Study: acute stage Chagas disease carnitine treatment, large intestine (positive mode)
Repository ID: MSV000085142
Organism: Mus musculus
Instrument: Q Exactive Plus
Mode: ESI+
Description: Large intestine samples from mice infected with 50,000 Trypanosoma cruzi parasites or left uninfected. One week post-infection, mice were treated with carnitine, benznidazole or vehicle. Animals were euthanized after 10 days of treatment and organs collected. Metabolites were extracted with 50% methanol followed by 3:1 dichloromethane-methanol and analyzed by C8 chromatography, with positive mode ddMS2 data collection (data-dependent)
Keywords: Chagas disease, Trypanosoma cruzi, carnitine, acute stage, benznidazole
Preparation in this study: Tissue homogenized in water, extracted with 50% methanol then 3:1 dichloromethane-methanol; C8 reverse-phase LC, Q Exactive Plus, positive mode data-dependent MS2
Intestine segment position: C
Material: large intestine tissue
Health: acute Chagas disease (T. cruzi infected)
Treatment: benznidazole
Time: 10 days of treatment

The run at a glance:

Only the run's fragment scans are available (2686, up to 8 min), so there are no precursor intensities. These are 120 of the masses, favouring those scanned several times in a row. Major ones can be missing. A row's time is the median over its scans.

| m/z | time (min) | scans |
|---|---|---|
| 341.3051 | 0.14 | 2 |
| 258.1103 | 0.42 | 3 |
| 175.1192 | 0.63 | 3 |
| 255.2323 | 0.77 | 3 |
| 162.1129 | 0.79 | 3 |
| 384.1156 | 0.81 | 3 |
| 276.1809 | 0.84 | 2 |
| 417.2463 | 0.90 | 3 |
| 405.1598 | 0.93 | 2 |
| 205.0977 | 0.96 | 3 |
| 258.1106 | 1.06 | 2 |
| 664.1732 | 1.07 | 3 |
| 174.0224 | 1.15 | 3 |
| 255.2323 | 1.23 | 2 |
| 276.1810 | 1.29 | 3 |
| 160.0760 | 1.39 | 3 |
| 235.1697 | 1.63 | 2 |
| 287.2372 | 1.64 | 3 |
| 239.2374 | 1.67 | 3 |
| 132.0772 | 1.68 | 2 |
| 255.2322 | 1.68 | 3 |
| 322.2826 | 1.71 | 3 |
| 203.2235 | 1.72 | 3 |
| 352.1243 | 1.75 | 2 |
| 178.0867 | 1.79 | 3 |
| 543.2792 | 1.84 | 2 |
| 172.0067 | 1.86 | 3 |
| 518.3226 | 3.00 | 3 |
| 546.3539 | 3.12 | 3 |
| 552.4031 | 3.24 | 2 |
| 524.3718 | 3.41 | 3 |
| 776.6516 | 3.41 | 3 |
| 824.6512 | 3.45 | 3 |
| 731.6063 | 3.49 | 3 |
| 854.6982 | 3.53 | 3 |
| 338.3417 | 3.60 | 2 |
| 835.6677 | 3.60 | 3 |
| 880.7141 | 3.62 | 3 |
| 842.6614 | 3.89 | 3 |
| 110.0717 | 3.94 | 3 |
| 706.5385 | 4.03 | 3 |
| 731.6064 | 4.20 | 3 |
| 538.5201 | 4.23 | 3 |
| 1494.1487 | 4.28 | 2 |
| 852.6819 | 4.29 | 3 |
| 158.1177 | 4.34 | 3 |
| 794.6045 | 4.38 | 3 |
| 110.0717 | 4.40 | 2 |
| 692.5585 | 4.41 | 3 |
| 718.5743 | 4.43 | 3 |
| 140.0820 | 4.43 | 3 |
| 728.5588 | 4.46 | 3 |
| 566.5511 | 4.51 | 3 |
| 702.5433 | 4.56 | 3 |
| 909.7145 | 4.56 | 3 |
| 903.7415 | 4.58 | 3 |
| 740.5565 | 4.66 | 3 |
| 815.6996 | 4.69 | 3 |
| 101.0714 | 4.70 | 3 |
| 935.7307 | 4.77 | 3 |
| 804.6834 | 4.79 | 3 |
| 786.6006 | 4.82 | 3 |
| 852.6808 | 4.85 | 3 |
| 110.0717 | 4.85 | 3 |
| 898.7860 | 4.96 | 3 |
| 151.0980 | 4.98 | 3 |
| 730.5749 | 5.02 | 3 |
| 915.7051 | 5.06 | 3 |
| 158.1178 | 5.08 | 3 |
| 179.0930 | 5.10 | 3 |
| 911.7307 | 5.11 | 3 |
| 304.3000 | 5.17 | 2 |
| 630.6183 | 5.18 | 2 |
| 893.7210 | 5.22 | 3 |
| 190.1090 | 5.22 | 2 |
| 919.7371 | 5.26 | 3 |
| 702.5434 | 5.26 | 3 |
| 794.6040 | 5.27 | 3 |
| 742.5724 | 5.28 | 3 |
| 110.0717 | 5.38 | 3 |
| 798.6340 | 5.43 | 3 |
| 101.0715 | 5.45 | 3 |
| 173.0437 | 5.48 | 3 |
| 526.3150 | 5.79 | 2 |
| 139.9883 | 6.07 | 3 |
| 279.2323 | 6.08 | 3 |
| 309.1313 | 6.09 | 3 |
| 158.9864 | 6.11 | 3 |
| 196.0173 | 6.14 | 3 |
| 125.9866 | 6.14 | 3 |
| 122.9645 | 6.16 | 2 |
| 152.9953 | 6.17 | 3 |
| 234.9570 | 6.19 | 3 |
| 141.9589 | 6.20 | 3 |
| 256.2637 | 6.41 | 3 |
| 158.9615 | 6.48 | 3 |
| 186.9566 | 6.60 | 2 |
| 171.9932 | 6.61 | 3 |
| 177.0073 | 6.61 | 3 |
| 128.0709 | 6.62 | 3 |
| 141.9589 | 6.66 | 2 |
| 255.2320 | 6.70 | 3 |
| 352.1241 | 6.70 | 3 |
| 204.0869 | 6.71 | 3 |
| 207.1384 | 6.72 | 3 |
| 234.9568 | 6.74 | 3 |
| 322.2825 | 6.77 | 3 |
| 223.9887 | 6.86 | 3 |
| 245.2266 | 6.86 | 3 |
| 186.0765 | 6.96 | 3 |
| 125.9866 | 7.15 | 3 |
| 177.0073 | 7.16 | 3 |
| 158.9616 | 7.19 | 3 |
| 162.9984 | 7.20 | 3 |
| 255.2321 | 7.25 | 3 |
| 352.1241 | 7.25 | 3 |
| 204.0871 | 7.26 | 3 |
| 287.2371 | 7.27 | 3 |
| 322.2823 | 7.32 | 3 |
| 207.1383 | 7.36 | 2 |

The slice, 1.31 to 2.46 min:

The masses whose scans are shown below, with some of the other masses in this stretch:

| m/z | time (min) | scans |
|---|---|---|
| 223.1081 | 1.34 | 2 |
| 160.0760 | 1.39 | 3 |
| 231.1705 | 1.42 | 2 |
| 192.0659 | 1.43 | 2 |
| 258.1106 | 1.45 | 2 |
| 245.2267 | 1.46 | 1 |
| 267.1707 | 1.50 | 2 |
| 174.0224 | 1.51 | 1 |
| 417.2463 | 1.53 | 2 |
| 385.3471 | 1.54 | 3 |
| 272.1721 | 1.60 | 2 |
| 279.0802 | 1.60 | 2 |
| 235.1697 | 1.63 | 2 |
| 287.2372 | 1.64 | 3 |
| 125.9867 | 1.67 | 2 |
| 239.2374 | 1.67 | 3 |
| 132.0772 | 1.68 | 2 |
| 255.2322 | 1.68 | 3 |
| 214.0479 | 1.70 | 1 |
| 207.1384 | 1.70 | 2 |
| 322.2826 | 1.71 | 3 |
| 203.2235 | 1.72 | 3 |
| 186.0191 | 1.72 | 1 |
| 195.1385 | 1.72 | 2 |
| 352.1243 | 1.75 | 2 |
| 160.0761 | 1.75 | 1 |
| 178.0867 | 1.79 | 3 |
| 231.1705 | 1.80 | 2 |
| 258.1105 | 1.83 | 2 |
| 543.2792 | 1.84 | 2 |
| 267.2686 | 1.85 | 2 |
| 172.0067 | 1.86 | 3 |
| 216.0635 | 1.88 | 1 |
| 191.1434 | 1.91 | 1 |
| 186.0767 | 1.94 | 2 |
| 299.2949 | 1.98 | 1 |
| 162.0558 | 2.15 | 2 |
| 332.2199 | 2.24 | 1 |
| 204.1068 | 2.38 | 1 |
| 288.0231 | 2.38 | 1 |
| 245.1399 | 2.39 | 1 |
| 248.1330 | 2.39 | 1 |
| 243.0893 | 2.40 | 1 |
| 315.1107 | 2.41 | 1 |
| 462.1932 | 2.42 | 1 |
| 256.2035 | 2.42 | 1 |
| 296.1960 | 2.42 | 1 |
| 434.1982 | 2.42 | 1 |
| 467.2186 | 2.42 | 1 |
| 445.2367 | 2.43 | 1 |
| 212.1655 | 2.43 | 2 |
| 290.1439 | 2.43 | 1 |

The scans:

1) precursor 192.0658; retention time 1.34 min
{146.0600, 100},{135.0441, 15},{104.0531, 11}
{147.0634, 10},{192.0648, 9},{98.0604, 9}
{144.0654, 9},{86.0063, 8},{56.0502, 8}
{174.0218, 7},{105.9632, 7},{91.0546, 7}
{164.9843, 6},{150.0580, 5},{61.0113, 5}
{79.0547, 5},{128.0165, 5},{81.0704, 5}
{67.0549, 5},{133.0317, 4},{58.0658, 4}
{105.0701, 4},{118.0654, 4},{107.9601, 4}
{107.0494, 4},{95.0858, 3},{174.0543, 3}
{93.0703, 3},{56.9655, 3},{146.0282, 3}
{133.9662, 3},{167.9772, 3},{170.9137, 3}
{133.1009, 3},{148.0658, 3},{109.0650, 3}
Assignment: Tentatively 5-hydroxyindole-3-acetic acid, O=C(O)Cc1c[nH]c2ccc(O)cc12 (C10H9NO3, [M+H]+). (p = 0.51).
Possible structures for C10H9NO3 [M+H]+ (probability): 5-hydroxyindole-3-acetic acid, O=C(O)Cc1c[nH]c2ccc(O)cc12, p=0.51 | none of these, p=0.49
Annotated peaks: 56.0502: C3H6N+ loss of C7H4O3 | 67.0549: C5H7+ loss of C5H3NO3 | 79.0547: C6H7+ loss of C4H3NO3 | 91.0546: C7H7+ loss of C3H3NO3 | 135.0441: C8H7O2+ loss of C2H3NO | 146.0600: C9H8NO+ loss of CH2O2 | 192.0648: precursor

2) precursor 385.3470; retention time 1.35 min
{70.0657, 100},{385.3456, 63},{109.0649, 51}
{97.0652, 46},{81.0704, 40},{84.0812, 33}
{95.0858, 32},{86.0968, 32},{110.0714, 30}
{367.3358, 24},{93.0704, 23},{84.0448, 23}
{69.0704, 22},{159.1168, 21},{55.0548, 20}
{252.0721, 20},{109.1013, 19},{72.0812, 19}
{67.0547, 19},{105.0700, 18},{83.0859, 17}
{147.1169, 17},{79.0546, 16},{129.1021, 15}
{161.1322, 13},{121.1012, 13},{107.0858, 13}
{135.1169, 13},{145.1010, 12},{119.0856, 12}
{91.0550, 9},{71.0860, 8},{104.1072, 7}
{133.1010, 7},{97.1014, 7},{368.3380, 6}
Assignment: By mass alone: 161.1322 C12H17+, 159.1168 C12H15+, 147.1169 C11H15+, 145.1010 C11H13+, 135.1169 C10H15+, 133.1010 C10H13+, 121.1012 C9H13+, 119.0856 C9H11+, 110.0714 C5H8N3+, 109.1013 C8H13+, 109.0649 C7H9O+, 107.0858 C8H11+, 105.0700 C8H9+, 104.1072 C5H14NO+, 97.1014 C7H13+, 97.0652 C6H9O+, 95.0858 C7H11+, 93.0704 C7H9+, 91.0550 C7H7+, 86.0968 C5H12N+, 84.0812 C5H10N+, 84.0448 C4H6NO+, 83.0859 C6H11+, 81.0704 C6H9+, 79.0546 C6H7+, 72.0812 C4H10N+, 71.0860 C5H11+, 70.0657 C4H8N+, 69.0704 C5H9+, 67.0547 C5H7+, 55.0548 C4H7+. Commonly read as 110.0714 (histidine immonium), 86.0968 (leucine or isoleucine immonium), 84.0812 (lysine or pipecolate immonium), though other structures fit. No confident formula. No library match.

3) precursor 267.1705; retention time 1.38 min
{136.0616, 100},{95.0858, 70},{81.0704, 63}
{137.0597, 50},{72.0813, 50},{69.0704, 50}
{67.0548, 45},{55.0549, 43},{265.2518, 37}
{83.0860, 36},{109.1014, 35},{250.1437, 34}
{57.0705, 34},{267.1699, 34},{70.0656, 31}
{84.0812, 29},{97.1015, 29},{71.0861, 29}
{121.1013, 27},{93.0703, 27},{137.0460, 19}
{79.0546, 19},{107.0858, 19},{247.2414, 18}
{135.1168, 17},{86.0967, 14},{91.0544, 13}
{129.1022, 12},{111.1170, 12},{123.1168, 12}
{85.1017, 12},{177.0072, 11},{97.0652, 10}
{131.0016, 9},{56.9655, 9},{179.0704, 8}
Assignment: Likely formula C14H22N2O3 ([M+H]+, ion C14H23N2O3+). This scan alone may not settle the call. (p = 0.70).
Possible structures for C14H22N2O3 [M+H]+ (probability): COc1cc(CCC(=O)NCCCCN)ccc1O, p=0.31 | none of these, p=0.69
Annotated peaks: 55.0549: C4H7+ | 57.0705: C4H9+ | 67.0548: C5H7+ | 69.0704: C5H9+ loss of C9H14N2O3 | 70.0656: C4H8N+ loss of C10H15NO3 | 71.0861: C5H11+ loss of C9H12N2O3 | 72.0813: C4H10N+ loss of C10H13NO3 | 79.0546: C6H7+ loss of C8H16N2O3 | 81.0704: C6H9+ loss of C8H14N2O3 | 83.0860: C6H11+ loss of C8H12N2O3 | 84.0812: C5H10N+ loss of C9H13NO3 | 85.1017: C6H13+ loss of C8H10N2O3 | 86.0967: C5H12N+ loss of C9H11NO3 | 91.0544: C7H7+ loss of C7H16N2O3 | 93.0703: C7H9+ loss of C7H14N2O3 | 95.0858: C7H11+ loss of C7H12N2O3 | 97.0652: C6H9O+ loss of C8H14N2O2 | 97.1015: C7H13+ loss of C7H10N2O3 | 107.0858: C8H11+ loss of C6H12N2O3 | 109.1014: C8H13+ loss of C6H10N2O3 | 111.1170: C8H15+ loss of C6H8N2O3 | 121.1013: C9H13+ loss of C5H10N2O3 | 123.1168: C9H15+ loss of C5H8N2O3 | 129.1022: C6H13N2O+ loss of C8H10O2 | 135.1168: C10H15+ loss of C4H8N2O3 | 137.0597: C8H9O2+ loss of C6H14N2O | 179.0704: C10H11O3+ loss of C4H12N2 | 250.1437: C14H20NO3+ loss of NH3 | 267.1699: precursor

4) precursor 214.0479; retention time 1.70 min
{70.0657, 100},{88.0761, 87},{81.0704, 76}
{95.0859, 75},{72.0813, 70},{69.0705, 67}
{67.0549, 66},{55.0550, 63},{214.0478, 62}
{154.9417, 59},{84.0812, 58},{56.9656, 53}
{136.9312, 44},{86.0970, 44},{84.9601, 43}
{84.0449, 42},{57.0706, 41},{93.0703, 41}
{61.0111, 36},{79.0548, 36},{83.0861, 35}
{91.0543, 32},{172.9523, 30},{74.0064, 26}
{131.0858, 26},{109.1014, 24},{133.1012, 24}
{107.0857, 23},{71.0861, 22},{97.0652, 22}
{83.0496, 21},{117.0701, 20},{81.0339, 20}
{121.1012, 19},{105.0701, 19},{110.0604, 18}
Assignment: The ion is C10H9NNaO3+. This ion alone may not settle the call. Much of the strong signal is not assigned to this ion.

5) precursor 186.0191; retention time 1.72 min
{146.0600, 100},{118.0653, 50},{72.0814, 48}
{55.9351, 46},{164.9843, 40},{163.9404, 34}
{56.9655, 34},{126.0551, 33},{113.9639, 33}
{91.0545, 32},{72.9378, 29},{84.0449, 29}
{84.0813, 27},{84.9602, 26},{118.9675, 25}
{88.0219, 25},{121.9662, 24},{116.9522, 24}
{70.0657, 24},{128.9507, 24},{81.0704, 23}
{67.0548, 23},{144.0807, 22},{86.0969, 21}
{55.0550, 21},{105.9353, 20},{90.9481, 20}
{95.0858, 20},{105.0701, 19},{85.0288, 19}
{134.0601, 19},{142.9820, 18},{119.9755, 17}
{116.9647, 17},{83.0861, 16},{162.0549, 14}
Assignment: No confident formula. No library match.

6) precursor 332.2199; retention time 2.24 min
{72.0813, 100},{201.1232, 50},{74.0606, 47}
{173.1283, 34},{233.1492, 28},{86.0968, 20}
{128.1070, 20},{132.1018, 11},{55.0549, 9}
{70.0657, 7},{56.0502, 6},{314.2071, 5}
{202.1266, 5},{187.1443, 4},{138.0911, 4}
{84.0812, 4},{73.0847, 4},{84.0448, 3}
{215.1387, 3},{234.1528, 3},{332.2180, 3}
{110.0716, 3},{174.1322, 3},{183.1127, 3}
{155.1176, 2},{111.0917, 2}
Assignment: Likely formula C15H29N3O5 ([M+H]+, ion C15H30N3O5+). (p = 0.97).
Possible structures for C15H29N3O5 [M+H]+ (probability): Leu-Thr-Val, CC(C)CC(N)C(=O)NC(C(=O)NC(C(=O)O)C(C)C)C(C)O, p=0.07 | Val-Thr-Leu, CC(C)CC(NC(=O)C(NC(=O)C(N)C(C)C)C(C)O)C(=O)O, p=0.07 | none of these, p=0.86
Annotated peaks: 55.0549: C4H7+ | 56.0502: C3H6N+ | 70.0657: C4H8N+ | 72.0813: C4H10N+ | 74.0606: C3H8NO+ | 86.0968: C5H12N+ | 128.1070: C7H14NO+ | 132.1018: C6H14NO2+ | 138.0911: C8H12NO+ loss of C7H18N2O4 | 173.1283: C8H17N2O2+ loss of C7H13NO3 | 187.1443: C9H19N2O2+ loss of C6H11NO3 | 201.1232: C9H17N2O3+ loss of C6H13NO2 | 233.1492: C10H21N2O4+ loss of C5H9NO | 314.2071: C15H28N3O4+ loss of H2O | 332.2180: precursor

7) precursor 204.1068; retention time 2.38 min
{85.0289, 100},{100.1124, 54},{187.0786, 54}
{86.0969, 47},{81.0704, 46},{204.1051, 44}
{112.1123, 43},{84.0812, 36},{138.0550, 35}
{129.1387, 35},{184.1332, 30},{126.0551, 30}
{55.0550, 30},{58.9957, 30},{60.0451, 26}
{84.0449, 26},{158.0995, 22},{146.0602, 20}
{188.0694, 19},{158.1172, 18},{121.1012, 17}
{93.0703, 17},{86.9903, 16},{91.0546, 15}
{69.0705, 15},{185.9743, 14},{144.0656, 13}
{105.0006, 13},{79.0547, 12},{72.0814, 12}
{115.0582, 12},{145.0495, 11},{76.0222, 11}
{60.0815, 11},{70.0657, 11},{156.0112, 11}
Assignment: By mass alone: 112.1123 C7H14N+, 100.1124 C6H14N+, 86.0969 C5H12N+, 85.0289 C4H5O2+, 84.0812 C5H10N+, 84.0449 C4H6NO+, 81.0704 C6H9+, 72.0814 C4H10N+, 70.0657 C4H8N+, 69.0705 C5H9+, 60.0815 C3H10N+, 60.0451 C2H6NO+, 55.0550 C4H7+. Commonly read as 86.0969 (leucine or isoleucine immonium), 85.0289 (the acylcarnitine marker), 84.0812 (lysine or pipecolate immonium), though other structures fit. No confident formula. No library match.

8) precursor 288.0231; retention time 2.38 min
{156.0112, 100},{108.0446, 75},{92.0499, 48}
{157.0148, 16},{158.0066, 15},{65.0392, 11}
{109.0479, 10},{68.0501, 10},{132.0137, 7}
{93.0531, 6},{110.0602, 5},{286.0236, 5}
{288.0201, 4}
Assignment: By mass alone: 108.0446 C6H6NO+, 68.0501 C4H6N+, 65.0392 C5H5+. No confident formula. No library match.

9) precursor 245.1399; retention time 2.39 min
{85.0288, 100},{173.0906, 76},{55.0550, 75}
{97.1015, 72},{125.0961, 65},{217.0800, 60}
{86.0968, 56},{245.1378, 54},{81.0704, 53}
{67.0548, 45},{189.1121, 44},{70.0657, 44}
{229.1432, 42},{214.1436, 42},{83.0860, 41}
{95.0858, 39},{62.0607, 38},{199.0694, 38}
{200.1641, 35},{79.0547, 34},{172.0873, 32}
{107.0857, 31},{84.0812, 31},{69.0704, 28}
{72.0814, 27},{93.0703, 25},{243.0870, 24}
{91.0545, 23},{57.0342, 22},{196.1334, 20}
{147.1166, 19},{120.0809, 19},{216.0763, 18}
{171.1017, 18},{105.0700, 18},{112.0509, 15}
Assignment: Losses from the precursor: C6H10O5 to 83.0860. By mass alone: 172.0873 C10H10N3+, 120.0809 C8H10N+, 112.0509 C4H6N3O+, 107.0857 C8H11+, 97.1015 C7H13+, 95.0858 C7H11+, 93.0703 C7H9+, 86.0968 C5H12N+, 85.0288 C4H5O2+, 84.0812 C5H10N+, 83.0860 C6H11+, 81.0704 C6H9+, 79.0547 C6H7+, 72.0814 C4H10N+, 70.0657 C4H8N+, 69.0704 C5H9+, 67.0548 C5H7+, 62.0607 C2H8NO+, 57.0342 C3H5O+, 55.0550 C4H7+. Commonly read as 120.0809 (phenylalanine immonium), 86.0968 (leucine or isoleucine immonium), 84.0812 (lysine or pipecolate immonium), though other structures fit. No confident formula. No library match.

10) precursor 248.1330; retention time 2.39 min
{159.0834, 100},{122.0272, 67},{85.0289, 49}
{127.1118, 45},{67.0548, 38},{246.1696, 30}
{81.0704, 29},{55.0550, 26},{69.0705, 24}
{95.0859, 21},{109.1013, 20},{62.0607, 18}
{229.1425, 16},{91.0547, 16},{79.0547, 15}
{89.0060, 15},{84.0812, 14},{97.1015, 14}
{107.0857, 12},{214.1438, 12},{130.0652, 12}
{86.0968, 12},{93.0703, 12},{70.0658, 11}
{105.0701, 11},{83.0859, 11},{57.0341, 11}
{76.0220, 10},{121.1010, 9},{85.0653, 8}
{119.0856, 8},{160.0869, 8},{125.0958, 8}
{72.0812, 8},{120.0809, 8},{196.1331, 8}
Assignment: By mass alone: 127.1118 C8H15O+, 109.1013 C8H13+, 97.1015 C7H13+, 95.0859 C7H11+, 86.0968 C5H12N+, 85.0653 C5H9O+, 85.0289 C4H5O2+, 84.0812 C5H10N+, 83.0859 C6H11+, 81.0704 C6H9+, 72.0812 C4H10N+, 70.0658 C4H8N+, 69.0705 C5H9+, 67.0548 C5H7+, 62.0607 C2H8NO+, 57.0341 C3H5O+, 55.0550 C4H7+. No confident formula. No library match.

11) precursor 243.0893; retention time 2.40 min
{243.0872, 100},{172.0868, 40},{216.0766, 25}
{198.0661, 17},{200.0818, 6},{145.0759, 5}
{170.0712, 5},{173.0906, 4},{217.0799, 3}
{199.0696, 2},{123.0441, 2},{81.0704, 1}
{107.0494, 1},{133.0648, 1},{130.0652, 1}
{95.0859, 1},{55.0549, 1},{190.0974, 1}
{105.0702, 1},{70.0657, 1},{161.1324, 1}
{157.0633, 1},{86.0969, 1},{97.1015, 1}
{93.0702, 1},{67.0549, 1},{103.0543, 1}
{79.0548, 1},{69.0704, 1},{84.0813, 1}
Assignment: Likely lumichrome, Cc1cc2nc3[nH]c(=O)[nH]c(=O)c3nc2cc1C (C12H10N4O2, [M+H]+). (p = 0.87).
Possible structures for C12H10N4O2 [M+H]+ (probability): lumichrome, Cc1cc2nc3[nH]c(=O)[nH]c(=O)c3nc2cc1C, p=0.87 | none of these, p=0.13
Annotated peaks: 145.0759: C9H9N2+ loss of C3H2N2O2 | 170.0712: C10H8N3+ loss of C2H3NO2 | 172.0868: C10H10N3+ loss of C2HNO2 | 198.0661: C11H8N3O+ loss of CH3NO | 200.0818: C11H10N3O+ loss of HNCO | 216.0766: C11H10N3O2+ loss of HCN | 243.0872: precursor

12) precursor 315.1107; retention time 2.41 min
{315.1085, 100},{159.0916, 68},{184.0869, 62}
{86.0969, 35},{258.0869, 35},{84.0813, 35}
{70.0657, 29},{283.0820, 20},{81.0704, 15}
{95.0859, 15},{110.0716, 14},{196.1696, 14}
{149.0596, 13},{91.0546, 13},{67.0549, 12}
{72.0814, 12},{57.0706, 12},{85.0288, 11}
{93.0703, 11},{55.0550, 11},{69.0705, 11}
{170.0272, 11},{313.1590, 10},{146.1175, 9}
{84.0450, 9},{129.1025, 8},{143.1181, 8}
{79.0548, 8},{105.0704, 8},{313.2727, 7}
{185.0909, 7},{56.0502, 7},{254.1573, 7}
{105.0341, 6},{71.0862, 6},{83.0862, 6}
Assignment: By mass alone: 159.0916 C10H11N2+, 143.1181 C7H15N2O+, 129.1025 C6H13N2O+, 110.0716 C5H8N3+, 105.0704 C8H9+, 95.0859 C7H11+, 93.0703 C7H9+, 91.0546 C7H7+, 86.0969 C5H12N+, 85.0288 C4H5O2+, 84.0813 C5H10N+, 84.0450 C4H6NO+, 83.0862 C6H11+, 81.0704 C6H9+, 79.0548 C6H7+, 72.0814 C4H10N+, 71.0862 C5H11+, 70.0657 C4H8N+, 69.0705 C5H9+, 67.0549 C5H7+, 57.0706 C4H9+, 56.0502 C3H6N+, 55.0550 C4H7+. Commonly read as 159.0916 (tryptophan immonium), 110.0716 (histidine immonium), 91.0546 (benzyl or tropylium), though other structures fit. No confident formula. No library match.

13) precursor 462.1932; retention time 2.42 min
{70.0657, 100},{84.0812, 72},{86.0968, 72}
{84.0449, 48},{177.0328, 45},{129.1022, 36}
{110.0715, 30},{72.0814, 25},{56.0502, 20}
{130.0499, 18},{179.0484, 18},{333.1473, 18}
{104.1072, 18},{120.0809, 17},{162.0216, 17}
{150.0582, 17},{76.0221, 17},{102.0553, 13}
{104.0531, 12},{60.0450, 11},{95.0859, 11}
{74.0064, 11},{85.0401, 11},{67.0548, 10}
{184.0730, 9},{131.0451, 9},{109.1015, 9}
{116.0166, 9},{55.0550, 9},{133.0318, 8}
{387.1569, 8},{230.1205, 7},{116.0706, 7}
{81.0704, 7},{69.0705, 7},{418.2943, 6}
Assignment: Ion formula probably C19H32N3O8S+. This scan alone may not settle the call. (p = 0.77).
Annotated peaks: 55.0550: C4H7+ | 56.0502: C3H6N+ | 60.0450: C2H6NO+ | 67.0548: C5H7+ | 69.0705: C5H9+ | 70.0657: C4H8N+ | 72.0814: C4H10N+ | 74.0064: C2H4NS+ | 76.0221: C2H6NS+ | 81.0704: C6H9+ | 84.0449: C4H6NO+ | 84.0812: C5H10N+ | 85.0401: C3H5N2O+ | 86.0968: C5H12N+ | 95.0859: C7H11+ | 102.0553: C4H8NO2+ | 104.0531: C4H10NS+ | 104.1072: C5H14NO+ | 109.1015: C8H13+ | 110.0715: C5H8N3+ | 116.0166: C4H6NOS+ | 116.0706: C5H10NO2+ | 120.0809: C8H10N+ | 129.1022: C6H13N2O+ | 130.0499: C5H8NO3+ | 131.0451: C4H7N2O3+ | 133.0318: C5H9O2S+ | 150.0582: C5H12NO2S+ | 177.0328: C5H9N2O3S+ | 179.0484: C5H11N2O3S+ | 230.1205: C11H20NO2S+ | 333.1473: C14H25N2O5S+ loss of C5H7NO3

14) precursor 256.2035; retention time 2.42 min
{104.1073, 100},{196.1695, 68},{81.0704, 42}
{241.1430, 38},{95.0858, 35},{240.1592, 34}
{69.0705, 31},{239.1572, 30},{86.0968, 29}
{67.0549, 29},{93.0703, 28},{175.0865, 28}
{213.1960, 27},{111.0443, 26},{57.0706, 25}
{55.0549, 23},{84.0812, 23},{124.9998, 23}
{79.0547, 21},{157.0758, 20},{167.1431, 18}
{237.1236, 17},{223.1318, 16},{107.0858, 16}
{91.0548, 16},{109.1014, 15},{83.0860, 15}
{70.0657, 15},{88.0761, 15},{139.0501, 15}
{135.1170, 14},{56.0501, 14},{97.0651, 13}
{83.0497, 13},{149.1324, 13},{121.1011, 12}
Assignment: By mass alone: 149.1324 C11H17+, 135.1170 C10H15+, 121.1011 C9H13+, 111.0443 C6H7O2+, 109.1014 C8H13+, 107.0858 C8H11+, 104.1073 C5H14NO+, 97.0651 C6H9O+, 95.0858 C7H11+, 93.0703 C7H9+, 91.0548 C7H7+, 88.0761 C4H10NO+, 86.0968 C5H12N+, 84.0812 C5H10N+, 83.0860 C6H11+, 83.0497 C5H7O+, 81.0704 C6H9+, 79.0547 C6H7+, 70.0657 C4H8N+, 69.0705 C5H9+, 67.0549 C5H7+, 57.0706 C4H9+, 56.0501 C3H6N+, 55.0549 C4H7+. Commonly read as 104.1073 (choline), 91.0548 (benzyl or tropylium), 84.0812 (lysine or pipecolate immonium), though other structures fit. No confident formula. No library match.

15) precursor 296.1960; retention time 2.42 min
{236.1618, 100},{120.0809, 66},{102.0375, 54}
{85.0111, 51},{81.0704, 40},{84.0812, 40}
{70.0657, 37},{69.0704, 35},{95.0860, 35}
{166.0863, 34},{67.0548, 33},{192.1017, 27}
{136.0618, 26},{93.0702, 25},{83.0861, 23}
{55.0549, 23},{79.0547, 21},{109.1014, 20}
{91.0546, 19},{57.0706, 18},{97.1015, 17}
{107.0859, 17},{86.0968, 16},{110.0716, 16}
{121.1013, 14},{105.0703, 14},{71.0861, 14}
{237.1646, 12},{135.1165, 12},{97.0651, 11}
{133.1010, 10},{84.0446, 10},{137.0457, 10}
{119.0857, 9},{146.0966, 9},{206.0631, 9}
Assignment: By mass alone: 146.0966 C10H12N+, 135.1165 C10H15+, 133.1010 C10H13+, 121.1013 C9H13+, 120.0809 C8H10N+, 119.0857 C9H11+, 110.0716 C5H8N3+, 109.1014 C8H13+, 107.0859 C8H11+, 105.0703 C8H9+, 97.1015 C7H13+, 97.0651 C6H9O+, 95.0860 C7H11+, 93.0702 C7H9+, 91.0546 C7H7+, 86.0968 C5H12N+, 84.0812 C5H10N+, 84.0446 C4H6NO+, 83.0861 C6H11+, 81.0704 C6H9+, 79.0547 C6H7+, 71.0861 C5H11+, 70.0657 C4H8N+, 69.0704 C5H9+, 67.0548 C5H7+, 57.0706 C4H9+, 55.0549 C4H7+. Commonly read as 120.0809 (phenylalanine immonium), 110.0716 (histidine immonium), 91.0546 (benzyl or tropylium), though other structures fit. No confident formula. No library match.

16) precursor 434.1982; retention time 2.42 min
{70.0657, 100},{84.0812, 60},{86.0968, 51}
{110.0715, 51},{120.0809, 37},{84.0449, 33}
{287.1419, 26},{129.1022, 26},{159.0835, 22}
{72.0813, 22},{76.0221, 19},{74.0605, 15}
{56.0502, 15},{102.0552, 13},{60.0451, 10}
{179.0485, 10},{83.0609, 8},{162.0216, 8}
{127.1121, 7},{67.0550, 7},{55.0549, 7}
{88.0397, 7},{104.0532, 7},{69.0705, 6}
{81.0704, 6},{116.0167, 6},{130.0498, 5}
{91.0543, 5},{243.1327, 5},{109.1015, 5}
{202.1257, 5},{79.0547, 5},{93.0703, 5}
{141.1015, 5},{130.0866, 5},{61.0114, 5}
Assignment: Likely formula C18H31N3O7S ([M+H]+, ion C18H32N3O7S+). This scan alone may not settle the call. (p = 0.86).
Possible structures for C18H31N3O7S [M+H]+ (probability): CCCCCC(=O)CCSCC(NC(=O)CCC(N)C(=O)O)C(=O)NCC(=O)O (in silico), p=0.17 | CCCCCC(CC=O)SCC(NC(=O)CCC(N)C(=O)O)C(=O)NCC(=O)O, p=0.03 | none of these, p=0.80
Annotated peaks: 55.0549: C4H7+ | 56.0502: C3H6N+ | 60.0451: C2H6NO+ | 61.0114: C2H5S+ | 67.0550: C5H7+ | 69.0705: C5H9+ | 70.0657: C4H8N+ | 72.0813: C4H10N+ | 74.0605: C3H8NO+ | 76.0221: C2H6NS+ | 79.0547: C6H7+ | 81.0704: C6H9+ | 83.0609: C4H7N2+ | 84.0449: C4H6NO+ | 84.0812: C5H10N+ | 86.0968: C5H12N+ | 88.0397: C3H6NO2+ | 91.0543: C7H7+ | 93.0703: C7H9+ | 102.0552: C4H8NO2+ | 104.0532: C4H10NS+ | 109.1015: C8H13+ | 110.0715: C5H8N3+ | 116.0167: C4H6NOS+ | 120.0809: C8H10N+ | 127.1121: C8H15O+ | 129.1022: C6H13N2O+ | 130.0498: C5H8NO3+ | 130.0866: C6H12NO2+ | 159.0835: C8H15OS+ | 179.0485: C5H11N2O3S+ | 202.1257: C10H20NOS+ | 287.1419: C13H23N2O3S+ loss of C5H9NO4

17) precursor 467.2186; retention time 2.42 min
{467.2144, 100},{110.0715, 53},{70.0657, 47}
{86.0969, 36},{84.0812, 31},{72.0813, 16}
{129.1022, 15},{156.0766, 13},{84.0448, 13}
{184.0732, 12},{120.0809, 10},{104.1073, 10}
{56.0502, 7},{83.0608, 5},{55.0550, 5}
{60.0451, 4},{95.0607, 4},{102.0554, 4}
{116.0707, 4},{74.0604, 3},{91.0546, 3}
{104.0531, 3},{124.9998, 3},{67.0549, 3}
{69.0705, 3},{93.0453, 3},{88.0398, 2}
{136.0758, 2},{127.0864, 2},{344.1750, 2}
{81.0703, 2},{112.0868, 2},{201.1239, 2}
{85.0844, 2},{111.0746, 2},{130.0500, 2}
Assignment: By mass alone: 156.0766 C6H10N3O2+, 120.0809 C8H10N+, 116.0707 C5H10NO2+, 110.0715 C5H8N3+, 104.1073 C5H14NO+, 102.0554 C4H8NO2+, 95.0607 C5H7N2+, 91.0546 C7H7+, 86.0969 C5H12N+, 84.0812 C5H10N+, 84.0448 C4H6NO+, 83.0608 C4H7N2+, 74.0604 C3H8NO+, 72.0813 C4H10N+, 70.0657 C4H8N+, 69.0705 C5H9+, 67.0549 C5H7+, 60.0451 C2H6NO+, 56.0502 C3H6N+, 55.0550 C4H7+. Commonly read as 120.0809 (phenylalanine immonium), 110.0715 (histidine immonium), 104.1073 (choline), though other structures fit. No confident formula. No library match.

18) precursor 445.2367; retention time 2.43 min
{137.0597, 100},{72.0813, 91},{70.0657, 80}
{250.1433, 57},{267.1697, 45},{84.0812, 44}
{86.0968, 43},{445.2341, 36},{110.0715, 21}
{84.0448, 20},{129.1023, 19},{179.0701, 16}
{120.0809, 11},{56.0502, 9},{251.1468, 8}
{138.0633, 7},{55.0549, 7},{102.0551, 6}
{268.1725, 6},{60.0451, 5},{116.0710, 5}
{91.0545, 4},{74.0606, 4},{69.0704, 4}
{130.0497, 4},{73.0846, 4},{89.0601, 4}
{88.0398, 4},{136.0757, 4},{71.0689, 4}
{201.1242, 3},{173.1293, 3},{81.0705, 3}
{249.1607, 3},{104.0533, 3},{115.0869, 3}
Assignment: By mass alone: 120.0809 C8H10N+, 110.0715 C5H8N3+, 102.0551 C4H8NO2+, 86.0968 C5H12N+, 84.0812 C5H10N+, 84.0448 C4H6NO+, 72.0813 C4H10N+, 70.0657 C4H8N+, 60.0451 C2H6NO+, 56.0502 C3H6N+, 55.0549 C4H7+. Commonly read as 110.0715 (histidine immonium), 84.0812 (lysine or pipecolate immonium), 84.0448 (glutamate or glutamine fragment), though other structures fit. Ranked ion formulas (unconfirmed): C21H37N2O6S+ 0.48. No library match.

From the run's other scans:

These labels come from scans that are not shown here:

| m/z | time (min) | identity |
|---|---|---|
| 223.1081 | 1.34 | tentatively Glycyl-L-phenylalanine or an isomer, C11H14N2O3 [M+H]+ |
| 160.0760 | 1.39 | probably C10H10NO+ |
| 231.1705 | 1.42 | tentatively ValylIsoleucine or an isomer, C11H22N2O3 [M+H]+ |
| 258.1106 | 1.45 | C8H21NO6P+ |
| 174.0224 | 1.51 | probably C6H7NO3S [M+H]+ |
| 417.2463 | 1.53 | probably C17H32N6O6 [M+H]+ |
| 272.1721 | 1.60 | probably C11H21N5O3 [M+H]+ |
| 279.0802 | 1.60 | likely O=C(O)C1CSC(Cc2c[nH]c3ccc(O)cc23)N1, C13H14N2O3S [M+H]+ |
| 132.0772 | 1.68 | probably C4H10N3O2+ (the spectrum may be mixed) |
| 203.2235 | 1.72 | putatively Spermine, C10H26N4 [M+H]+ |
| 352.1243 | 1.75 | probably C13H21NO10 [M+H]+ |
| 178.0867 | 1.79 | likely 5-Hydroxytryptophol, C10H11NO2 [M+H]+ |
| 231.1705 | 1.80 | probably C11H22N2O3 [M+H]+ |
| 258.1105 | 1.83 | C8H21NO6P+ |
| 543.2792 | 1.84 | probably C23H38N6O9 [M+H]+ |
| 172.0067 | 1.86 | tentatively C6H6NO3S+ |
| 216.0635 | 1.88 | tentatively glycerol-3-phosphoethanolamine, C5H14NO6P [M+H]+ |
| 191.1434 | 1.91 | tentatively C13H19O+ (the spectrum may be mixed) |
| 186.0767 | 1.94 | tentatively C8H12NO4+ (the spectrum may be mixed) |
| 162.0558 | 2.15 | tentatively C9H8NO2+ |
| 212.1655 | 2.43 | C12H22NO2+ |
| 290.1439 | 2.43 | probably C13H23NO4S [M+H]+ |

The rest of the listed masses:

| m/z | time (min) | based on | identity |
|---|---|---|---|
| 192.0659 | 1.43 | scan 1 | tentatively 5-hydroxyindole-3-acetic acid, C10H9NO3 [M+H]+ |
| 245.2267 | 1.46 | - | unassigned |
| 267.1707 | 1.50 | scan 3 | probably C14H22N2O3 [M+H]+ |
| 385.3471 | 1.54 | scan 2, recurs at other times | unassigned (perhaps background, or a peak's tail) |
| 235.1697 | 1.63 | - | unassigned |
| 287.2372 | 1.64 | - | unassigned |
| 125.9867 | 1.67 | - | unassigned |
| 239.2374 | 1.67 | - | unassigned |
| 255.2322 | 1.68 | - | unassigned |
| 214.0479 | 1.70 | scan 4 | probably C10H9NNaO3+ (the spectrum may be mixed) |
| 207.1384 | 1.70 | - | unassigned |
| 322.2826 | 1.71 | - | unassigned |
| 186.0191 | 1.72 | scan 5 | unassigned |
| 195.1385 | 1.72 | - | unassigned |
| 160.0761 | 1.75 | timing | probably [M+H-H2O]+ of the molecule that gives 178.0867 (likely 5-Hydroxytryptophol) |
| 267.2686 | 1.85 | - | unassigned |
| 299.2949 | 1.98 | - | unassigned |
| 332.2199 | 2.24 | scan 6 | probably C15H29N3O5 [M+H]+ |
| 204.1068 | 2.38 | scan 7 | unassigned |
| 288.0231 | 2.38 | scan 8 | unassigned |
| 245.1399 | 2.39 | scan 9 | unassigned |
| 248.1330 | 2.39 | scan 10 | unassigned |
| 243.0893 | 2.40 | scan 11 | likely lumichrome, C12H10N4O2 [M+H]+ |
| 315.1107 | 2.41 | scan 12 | unassigned |
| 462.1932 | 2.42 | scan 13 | tentatively C19H32N3O8S+ |
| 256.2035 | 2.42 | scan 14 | unassigned |
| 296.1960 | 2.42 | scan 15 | unassigned |
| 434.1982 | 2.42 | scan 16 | probably C18H31N3O7S [M+H]+ |
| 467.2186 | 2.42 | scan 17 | unassigned |
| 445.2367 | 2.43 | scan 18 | unassigned |

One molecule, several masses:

- At 1.79 min, 2 masses probably come from one molecule, likely 5-Hydroxytryptophol (C10H11NO2): 178.0867 [M+H]+ and 160.0761 [M+H-H2O]+.